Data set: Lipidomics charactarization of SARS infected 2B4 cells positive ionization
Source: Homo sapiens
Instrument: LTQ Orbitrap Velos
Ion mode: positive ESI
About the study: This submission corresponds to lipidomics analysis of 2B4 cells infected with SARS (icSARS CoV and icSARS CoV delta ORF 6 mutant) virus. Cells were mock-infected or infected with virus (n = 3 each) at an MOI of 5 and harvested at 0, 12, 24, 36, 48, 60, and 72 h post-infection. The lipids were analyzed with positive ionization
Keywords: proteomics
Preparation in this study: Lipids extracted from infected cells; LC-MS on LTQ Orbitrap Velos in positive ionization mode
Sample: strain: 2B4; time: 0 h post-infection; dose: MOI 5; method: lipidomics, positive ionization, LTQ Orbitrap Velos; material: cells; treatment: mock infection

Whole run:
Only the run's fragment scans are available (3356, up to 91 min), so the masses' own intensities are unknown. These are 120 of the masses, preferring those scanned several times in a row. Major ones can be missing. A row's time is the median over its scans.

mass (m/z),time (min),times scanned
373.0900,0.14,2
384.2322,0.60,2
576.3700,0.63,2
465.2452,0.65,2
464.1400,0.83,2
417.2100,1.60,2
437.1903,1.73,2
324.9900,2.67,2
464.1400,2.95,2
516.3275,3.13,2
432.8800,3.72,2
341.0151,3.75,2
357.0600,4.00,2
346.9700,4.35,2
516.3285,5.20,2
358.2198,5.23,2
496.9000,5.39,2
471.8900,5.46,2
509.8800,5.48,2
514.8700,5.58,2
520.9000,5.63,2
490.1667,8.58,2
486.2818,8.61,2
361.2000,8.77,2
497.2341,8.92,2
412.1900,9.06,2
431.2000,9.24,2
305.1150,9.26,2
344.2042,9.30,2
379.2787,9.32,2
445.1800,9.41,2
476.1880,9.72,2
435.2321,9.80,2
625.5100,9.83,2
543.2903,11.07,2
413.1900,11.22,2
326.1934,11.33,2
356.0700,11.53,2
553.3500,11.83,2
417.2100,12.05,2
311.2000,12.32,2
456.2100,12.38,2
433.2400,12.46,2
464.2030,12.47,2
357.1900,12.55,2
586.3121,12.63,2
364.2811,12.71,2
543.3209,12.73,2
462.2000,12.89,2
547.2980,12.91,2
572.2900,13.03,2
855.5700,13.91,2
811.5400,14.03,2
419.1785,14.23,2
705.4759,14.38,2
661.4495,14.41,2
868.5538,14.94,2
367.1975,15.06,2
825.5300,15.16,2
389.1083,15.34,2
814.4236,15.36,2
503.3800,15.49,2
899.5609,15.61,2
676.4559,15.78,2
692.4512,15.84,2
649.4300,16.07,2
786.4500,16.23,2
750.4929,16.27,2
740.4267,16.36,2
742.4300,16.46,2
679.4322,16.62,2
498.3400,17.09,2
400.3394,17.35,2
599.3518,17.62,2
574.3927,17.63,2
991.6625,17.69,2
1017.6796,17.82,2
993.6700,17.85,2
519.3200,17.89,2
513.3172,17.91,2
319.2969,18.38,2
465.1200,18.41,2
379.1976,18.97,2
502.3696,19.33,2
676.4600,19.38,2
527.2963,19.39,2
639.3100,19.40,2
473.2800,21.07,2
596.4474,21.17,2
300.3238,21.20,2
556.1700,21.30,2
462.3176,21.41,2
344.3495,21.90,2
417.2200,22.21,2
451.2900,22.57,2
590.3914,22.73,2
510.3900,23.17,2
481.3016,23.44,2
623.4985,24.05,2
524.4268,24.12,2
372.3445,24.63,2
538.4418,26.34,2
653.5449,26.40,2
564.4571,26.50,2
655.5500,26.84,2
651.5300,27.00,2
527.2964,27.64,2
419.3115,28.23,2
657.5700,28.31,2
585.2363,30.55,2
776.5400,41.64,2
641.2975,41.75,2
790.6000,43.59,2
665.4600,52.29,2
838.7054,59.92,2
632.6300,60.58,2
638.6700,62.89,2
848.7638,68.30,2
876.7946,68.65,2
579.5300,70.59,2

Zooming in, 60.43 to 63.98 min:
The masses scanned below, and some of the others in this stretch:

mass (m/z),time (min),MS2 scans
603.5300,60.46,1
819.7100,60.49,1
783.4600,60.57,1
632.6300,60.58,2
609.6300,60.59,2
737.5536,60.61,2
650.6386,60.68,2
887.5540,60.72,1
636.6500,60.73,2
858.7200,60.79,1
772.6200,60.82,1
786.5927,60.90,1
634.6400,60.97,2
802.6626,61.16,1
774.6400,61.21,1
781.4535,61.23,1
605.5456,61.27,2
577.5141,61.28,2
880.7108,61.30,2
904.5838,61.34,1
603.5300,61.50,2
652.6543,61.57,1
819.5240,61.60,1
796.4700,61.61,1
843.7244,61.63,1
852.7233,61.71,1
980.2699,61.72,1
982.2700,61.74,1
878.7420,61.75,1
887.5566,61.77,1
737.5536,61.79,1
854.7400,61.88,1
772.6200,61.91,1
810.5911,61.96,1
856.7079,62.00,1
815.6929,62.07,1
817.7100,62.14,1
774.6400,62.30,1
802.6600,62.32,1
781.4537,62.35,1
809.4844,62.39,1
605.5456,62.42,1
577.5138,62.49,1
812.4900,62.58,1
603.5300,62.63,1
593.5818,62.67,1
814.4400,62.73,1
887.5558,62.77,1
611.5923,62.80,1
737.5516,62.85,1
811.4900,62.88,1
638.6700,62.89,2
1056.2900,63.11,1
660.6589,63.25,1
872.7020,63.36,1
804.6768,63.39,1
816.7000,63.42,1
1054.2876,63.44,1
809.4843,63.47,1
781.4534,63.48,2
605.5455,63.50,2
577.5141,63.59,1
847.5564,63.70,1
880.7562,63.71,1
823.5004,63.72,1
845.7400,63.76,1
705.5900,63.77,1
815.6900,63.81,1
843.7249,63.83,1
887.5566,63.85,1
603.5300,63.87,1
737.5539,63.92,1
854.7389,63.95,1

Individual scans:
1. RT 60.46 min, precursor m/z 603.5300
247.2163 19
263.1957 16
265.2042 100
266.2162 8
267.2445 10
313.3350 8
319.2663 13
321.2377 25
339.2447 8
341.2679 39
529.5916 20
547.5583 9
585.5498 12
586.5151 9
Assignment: Tentative composition C39H71O4+.

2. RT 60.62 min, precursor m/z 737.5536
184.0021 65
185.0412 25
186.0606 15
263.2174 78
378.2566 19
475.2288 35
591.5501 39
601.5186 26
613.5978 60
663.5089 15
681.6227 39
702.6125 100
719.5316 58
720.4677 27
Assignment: Tentative composition C42H78N2O6P+. A better scan would help confirm this.

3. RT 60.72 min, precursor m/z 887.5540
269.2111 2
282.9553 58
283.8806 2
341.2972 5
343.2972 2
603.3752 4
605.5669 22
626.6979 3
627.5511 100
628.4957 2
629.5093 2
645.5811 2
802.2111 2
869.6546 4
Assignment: Tentatively the lipid PI 38:4 (C47H83O13P, [M+H]+). A better scan would help confirm this.

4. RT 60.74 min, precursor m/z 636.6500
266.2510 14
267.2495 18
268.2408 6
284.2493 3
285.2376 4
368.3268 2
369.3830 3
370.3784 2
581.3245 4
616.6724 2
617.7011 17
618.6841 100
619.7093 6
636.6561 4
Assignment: Tentative composition C42H84NO2+. What was isolated is the M+2 isotope of that ion.

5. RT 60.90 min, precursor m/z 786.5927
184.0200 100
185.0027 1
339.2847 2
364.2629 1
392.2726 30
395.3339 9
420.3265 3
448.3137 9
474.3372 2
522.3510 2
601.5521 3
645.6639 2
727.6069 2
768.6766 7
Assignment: Tentative composition C44H85NO8P+. A better scan would help confirm this.

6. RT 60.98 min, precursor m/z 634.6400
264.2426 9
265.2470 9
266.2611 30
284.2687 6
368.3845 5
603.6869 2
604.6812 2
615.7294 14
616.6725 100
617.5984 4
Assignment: Reads as inorganic or metal-containing ion. A better scan would help confirm this.

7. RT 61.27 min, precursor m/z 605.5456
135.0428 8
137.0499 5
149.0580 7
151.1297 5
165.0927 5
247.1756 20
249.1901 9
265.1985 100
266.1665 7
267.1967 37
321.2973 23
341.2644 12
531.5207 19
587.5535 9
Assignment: Ion formula C39H73O4+; adduct and structure open. A better scan would help confirm this.

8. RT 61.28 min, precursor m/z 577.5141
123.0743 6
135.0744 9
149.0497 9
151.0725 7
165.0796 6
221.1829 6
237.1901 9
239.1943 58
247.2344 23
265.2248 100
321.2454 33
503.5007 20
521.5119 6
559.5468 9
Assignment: Ion formula C37H69O4+; adduct and structure open. A better scan would help confirm this.

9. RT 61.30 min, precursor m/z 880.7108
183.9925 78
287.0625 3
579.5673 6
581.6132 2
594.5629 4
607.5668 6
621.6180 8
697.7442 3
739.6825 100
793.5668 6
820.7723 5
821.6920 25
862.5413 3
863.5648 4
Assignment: Likely the lipid PC O-44:4 (C52H98NO7P, [M+H]+). A better scan would help confirm this.

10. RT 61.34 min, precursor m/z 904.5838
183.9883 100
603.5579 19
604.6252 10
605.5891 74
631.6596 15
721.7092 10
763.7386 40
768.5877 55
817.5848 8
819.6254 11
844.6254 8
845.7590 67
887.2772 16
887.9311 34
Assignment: Tentative composition C47H87NO13P+.

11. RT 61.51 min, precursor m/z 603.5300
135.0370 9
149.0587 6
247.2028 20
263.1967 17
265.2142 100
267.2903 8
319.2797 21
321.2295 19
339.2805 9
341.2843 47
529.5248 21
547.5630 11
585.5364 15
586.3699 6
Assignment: Tentative composition C39H71O4+.

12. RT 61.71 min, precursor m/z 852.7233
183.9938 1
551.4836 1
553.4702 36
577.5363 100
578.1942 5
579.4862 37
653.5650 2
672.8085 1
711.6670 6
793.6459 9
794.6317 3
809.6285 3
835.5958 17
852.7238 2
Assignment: Ion formula C51H98NO8+; adduct and structure open. A better scan would help confirm this.

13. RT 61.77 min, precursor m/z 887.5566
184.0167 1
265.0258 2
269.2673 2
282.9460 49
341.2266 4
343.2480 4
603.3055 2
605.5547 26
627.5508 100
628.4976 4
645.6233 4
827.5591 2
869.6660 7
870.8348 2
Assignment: Ion C45H85NaO13P+, likely [M+Na]+ of C45H85O13P; structure open. Likely class: Glycerophospholipids. A better scan would help confirm this.

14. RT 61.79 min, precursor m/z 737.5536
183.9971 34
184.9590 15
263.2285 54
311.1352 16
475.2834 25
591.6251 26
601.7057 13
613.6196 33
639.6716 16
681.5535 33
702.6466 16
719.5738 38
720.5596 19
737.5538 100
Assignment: Tentative composition C42H78N2O6P+. A better scan would help confirm this. Some main peaks are unassigned, so the spectrum may be mixed.

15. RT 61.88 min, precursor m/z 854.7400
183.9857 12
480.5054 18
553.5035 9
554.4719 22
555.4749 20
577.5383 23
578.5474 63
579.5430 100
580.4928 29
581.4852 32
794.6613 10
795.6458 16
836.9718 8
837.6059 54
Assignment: Tentative composition C51H100NO8+. A better scan would help confirm this.

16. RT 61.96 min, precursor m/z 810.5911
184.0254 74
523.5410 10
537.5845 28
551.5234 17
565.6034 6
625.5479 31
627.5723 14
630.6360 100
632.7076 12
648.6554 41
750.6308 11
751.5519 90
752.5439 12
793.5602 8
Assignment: Tentative composition C46H85NO8P+. A better scan would help confirm this.

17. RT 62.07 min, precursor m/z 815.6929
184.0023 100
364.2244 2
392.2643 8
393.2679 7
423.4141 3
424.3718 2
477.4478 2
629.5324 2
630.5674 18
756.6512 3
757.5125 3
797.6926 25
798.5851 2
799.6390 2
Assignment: Tentative composition C47H96N2O6P+.

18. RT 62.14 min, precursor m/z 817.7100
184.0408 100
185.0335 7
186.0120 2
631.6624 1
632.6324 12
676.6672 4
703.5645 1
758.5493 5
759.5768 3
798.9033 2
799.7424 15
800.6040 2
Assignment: Tentative composition C47H98N2O6P+. A better scan would help confirm this.

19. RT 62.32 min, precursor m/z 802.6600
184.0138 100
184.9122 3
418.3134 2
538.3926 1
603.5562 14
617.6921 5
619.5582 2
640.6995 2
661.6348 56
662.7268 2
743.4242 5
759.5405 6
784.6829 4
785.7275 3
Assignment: Tentatively the lipid PE O-41:1 (C46H92NO7P, [M+H]+).

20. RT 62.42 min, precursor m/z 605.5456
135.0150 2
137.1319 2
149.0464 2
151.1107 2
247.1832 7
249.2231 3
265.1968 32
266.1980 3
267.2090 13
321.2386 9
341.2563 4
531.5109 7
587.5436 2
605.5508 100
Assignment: Low-mass fragments fit 151.1107 C10H15O+, 137.1319 C10H17+. No confident formula. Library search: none.

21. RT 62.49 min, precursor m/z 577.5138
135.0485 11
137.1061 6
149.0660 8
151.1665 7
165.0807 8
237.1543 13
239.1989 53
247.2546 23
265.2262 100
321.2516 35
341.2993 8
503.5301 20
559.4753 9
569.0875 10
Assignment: Ion formula C37H69O4+; adduct and structure open. A better scan would help confirm this.

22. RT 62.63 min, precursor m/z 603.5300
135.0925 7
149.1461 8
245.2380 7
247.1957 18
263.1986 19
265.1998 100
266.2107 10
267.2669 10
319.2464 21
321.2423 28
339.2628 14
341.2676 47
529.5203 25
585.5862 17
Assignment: Tentative composition C39H71O4+. A better scan would help confirm this.

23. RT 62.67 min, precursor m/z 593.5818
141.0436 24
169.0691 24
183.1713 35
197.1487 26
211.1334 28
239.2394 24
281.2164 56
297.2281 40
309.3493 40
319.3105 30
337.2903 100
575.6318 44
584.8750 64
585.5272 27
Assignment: Tentative composition C39H77O3+. Another ion of the same compound would help confirm this. Some main peaks are unassigned, so the spectrum may be mixed.

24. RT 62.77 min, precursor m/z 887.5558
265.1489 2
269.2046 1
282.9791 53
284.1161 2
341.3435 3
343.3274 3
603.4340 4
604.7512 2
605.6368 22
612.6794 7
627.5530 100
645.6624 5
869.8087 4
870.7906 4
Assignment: Ion C45H85NaO13P+, likely [M+Na]+ of C45H85O13P; structure open. A better scan would help confirm this.

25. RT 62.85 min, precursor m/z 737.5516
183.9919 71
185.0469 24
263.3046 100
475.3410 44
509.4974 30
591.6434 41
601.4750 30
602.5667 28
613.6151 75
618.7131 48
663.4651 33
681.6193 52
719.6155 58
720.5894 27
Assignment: Tentative composition C42H78N2O6P+. A better scan would help confirm this.

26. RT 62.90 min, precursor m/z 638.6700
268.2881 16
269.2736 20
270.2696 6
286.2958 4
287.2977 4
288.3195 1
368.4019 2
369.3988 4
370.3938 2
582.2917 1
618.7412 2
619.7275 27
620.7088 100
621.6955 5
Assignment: Reads as inorganic or metal-containing ion. A better scan would help confirm this.

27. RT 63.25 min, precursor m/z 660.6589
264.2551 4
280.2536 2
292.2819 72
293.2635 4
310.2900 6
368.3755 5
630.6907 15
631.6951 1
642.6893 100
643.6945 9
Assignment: Reads as inorganic or metal-containing ion.

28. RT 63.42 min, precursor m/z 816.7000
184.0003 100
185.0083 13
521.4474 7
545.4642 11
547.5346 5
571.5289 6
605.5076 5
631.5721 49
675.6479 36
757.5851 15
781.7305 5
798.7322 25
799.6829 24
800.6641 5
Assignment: Tentative composition C51H94NO6+.

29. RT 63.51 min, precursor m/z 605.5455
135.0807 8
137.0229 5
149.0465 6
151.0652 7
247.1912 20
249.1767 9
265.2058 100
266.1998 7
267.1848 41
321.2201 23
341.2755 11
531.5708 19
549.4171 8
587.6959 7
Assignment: Ion formula C39H73O4+; adduct and structure open. A better scan would help confirm this.

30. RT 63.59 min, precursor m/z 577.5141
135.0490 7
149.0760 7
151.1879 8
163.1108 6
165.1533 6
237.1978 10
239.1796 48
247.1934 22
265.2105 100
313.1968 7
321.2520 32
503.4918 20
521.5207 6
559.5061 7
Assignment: Tentative composition C37H69O4+. A better scan would help confirm this.

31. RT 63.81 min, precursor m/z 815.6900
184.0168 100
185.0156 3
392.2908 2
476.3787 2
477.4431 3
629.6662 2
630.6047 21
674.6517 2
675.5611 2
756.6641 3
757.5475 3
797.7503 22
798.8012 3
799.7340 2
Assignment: Tentative composition C47H96N2O6P+.

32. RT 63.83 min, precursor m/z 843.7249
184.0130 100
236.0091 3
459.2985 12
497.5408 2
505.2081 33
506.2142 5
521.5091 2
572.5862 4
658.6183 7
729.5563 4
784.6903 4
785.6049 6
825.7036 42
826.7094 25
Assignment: Tentative composition C49H100N2O6P+. A better scan would help confirm this.

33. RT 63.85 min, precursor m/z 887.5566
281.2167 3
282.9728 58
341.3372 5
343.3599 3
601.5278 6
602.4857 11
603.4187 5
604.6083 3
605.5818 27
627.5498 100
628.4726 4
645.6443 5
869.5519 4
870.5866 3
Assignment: Tentative composition C45H85NaO13P+. A better scan would help confirm this.

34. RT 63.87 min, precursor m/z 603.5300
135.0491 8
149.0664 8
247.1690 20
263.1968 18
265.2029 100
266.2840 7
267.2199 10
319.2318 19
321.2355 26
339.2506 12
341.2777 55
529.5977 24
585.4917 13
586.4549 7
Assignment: Tentative composition C39H71O4+. A better scan would help confirm this.

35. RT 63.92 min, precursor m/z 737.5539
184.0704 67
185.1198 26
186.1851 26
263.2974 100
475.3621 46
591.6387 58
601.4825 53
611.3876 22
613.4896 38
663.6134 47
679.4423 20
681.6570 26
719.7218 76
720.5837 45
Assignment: Tentative composition C42H78N2O6P+. A better scan would help confirm this.

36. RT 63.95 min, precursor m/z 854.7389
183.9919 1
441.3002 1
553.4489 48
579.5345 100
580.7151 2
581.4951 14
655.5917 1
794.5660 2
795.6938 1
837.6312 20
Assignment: Ion formula C51H100NO8+; adduct and structure open. A better scan would help confirm this.

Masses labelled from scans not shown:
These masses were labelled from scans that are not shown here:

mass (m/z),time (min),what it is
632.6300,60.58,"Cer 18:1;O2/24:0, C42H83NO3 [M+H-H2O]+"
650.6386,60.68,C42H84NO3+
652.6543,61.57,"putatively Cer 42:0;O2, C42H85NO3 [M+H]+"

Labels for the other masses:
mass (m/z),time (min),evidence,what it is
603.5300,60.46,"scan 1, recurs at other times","tentatively C39H71O4+ (perhaps background, or a peak's tail)"
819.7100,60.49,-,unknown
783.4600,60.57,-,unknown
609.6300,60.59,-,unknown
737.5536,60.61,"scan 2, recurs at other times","tentatively C42H78N2O6P+ (perhaps background, or a peak's tail)"
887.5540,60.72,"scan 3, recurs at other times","tentatively PI 38:4, C47H83O13P [M+H]+ (perhaps background, or a peak's tail)"
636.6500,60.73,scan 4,perhaps an isotope peak of C42H84NO2+
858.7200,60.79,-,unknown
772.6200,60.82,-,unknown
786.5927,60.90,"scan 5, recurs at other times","tentatively C44H85NO8P+ (perhaps background, or a peak's tail)"
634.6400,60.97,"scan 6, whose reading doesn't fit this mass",unknown
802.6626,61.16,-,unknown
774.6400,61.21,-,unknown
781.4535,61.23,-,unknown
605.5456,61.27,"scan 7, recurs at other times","probably C39H73O4+ (perhaps background, or a peak's tail)"
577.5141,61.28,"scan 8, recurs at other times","probably C37H69O4+ (perhaps background, or a peak's tail)"
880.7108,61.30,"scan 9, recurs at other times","likely PC O-44:4, C52H98NO7P [M+H]+ (perhaps background, or a peak's tail)"
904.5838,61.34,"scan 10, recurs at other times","tentatively C47H87NO13P+ (perhaps background, or a peak's tail)"
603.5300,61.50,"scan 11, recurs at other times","tentatively C39H71O4+ (perhaps background, or a peak's tail)"
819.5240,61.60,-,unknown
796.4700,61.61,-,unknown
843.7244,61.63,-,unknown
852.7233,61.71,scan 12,probably C51H98NO8+
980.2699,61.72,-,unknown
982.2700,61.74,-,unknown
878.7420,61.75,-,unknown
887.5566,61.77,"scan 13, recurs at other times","probably C45H85O13P [M+Na]+ (perhaps background, or a peak's tail)"
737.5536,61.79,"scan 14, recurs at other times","tentatively C42H78N2O6P+ (the spectrum may be mixed) (perhaps background, or a peak's tail)"
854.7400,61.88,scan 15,tentatively C51H100NO8+
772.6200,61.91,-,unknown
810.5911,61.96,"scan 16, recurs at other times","tentatively C46H85NO8P+ (perhaps background, or a peak's tail)"
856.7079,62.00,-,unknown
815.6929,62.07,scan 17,tentatively C47H96N2O6P+
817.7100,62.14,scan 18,tentatively C47H98N2O6P+
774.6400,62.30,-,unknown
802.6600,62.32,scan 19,"tentatively PE O-41:1, C46H92NO7P [M+H]+"
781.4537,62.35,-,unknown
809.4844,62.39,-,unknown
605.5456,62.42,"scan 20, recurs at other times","unknown (perhaps background, or a peak's tail)"
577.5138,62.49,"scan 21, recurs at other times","probably C37H69O4+ (perhaps background, or a peak's tail)"
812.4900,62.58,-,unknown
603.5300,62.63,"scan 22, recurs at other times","tentatively C39H71O4+ (perhaps background, or a peak's tail)"
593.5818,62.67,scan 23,tentatively C39H77O3+ (the spectrum may be mixed)
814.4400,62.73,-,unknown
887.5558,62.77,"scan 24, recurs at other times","probably C45H85O13P [M+Na]+ (perhaps background, or a peak's tail)"
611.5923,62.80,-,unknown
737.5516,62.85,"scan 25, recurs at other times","tentatively C42H78N2O6P+ (perhaps background, or a peak's tail)"
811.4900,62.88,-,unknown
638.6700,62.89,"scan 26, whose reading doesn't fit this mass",unknown
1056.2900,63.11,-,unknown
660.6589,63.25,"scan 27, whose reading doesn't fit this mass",unknown
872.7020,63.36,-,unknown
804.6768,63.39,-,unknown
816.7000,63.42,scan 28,tentatively C51H94NO6+
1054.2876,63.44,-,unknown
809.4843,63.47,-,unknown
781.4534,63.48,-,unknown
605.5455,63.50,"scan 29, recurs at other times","probably C39H73O4+ (perhaps background, or a peak's tail)"
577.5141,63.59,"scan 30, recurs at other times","tentatively C37H69O4+ (perhaps background, or a peak's tail)"
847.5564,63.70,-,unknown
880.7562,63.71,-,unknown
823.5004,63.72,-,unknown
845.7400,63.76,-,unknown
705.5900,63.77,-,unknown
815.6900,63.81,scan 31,tentatively C47H96N2O6P+
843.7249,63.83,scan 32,tentatively C49H100N2O6P+
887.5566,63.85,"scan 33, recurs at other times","tentatively C45H85NaO13P+ (perhaps background, or a peak's tail)"
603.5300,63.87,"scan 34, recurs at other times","tentatively C39H71O4+ (perhaps background, or a peak's tail)"
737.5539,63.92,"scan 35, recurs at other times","tentatively C42H78N2O6P+ (perhaps background, or a peak's tail)"
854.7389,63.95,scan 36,probably C51H100NO8+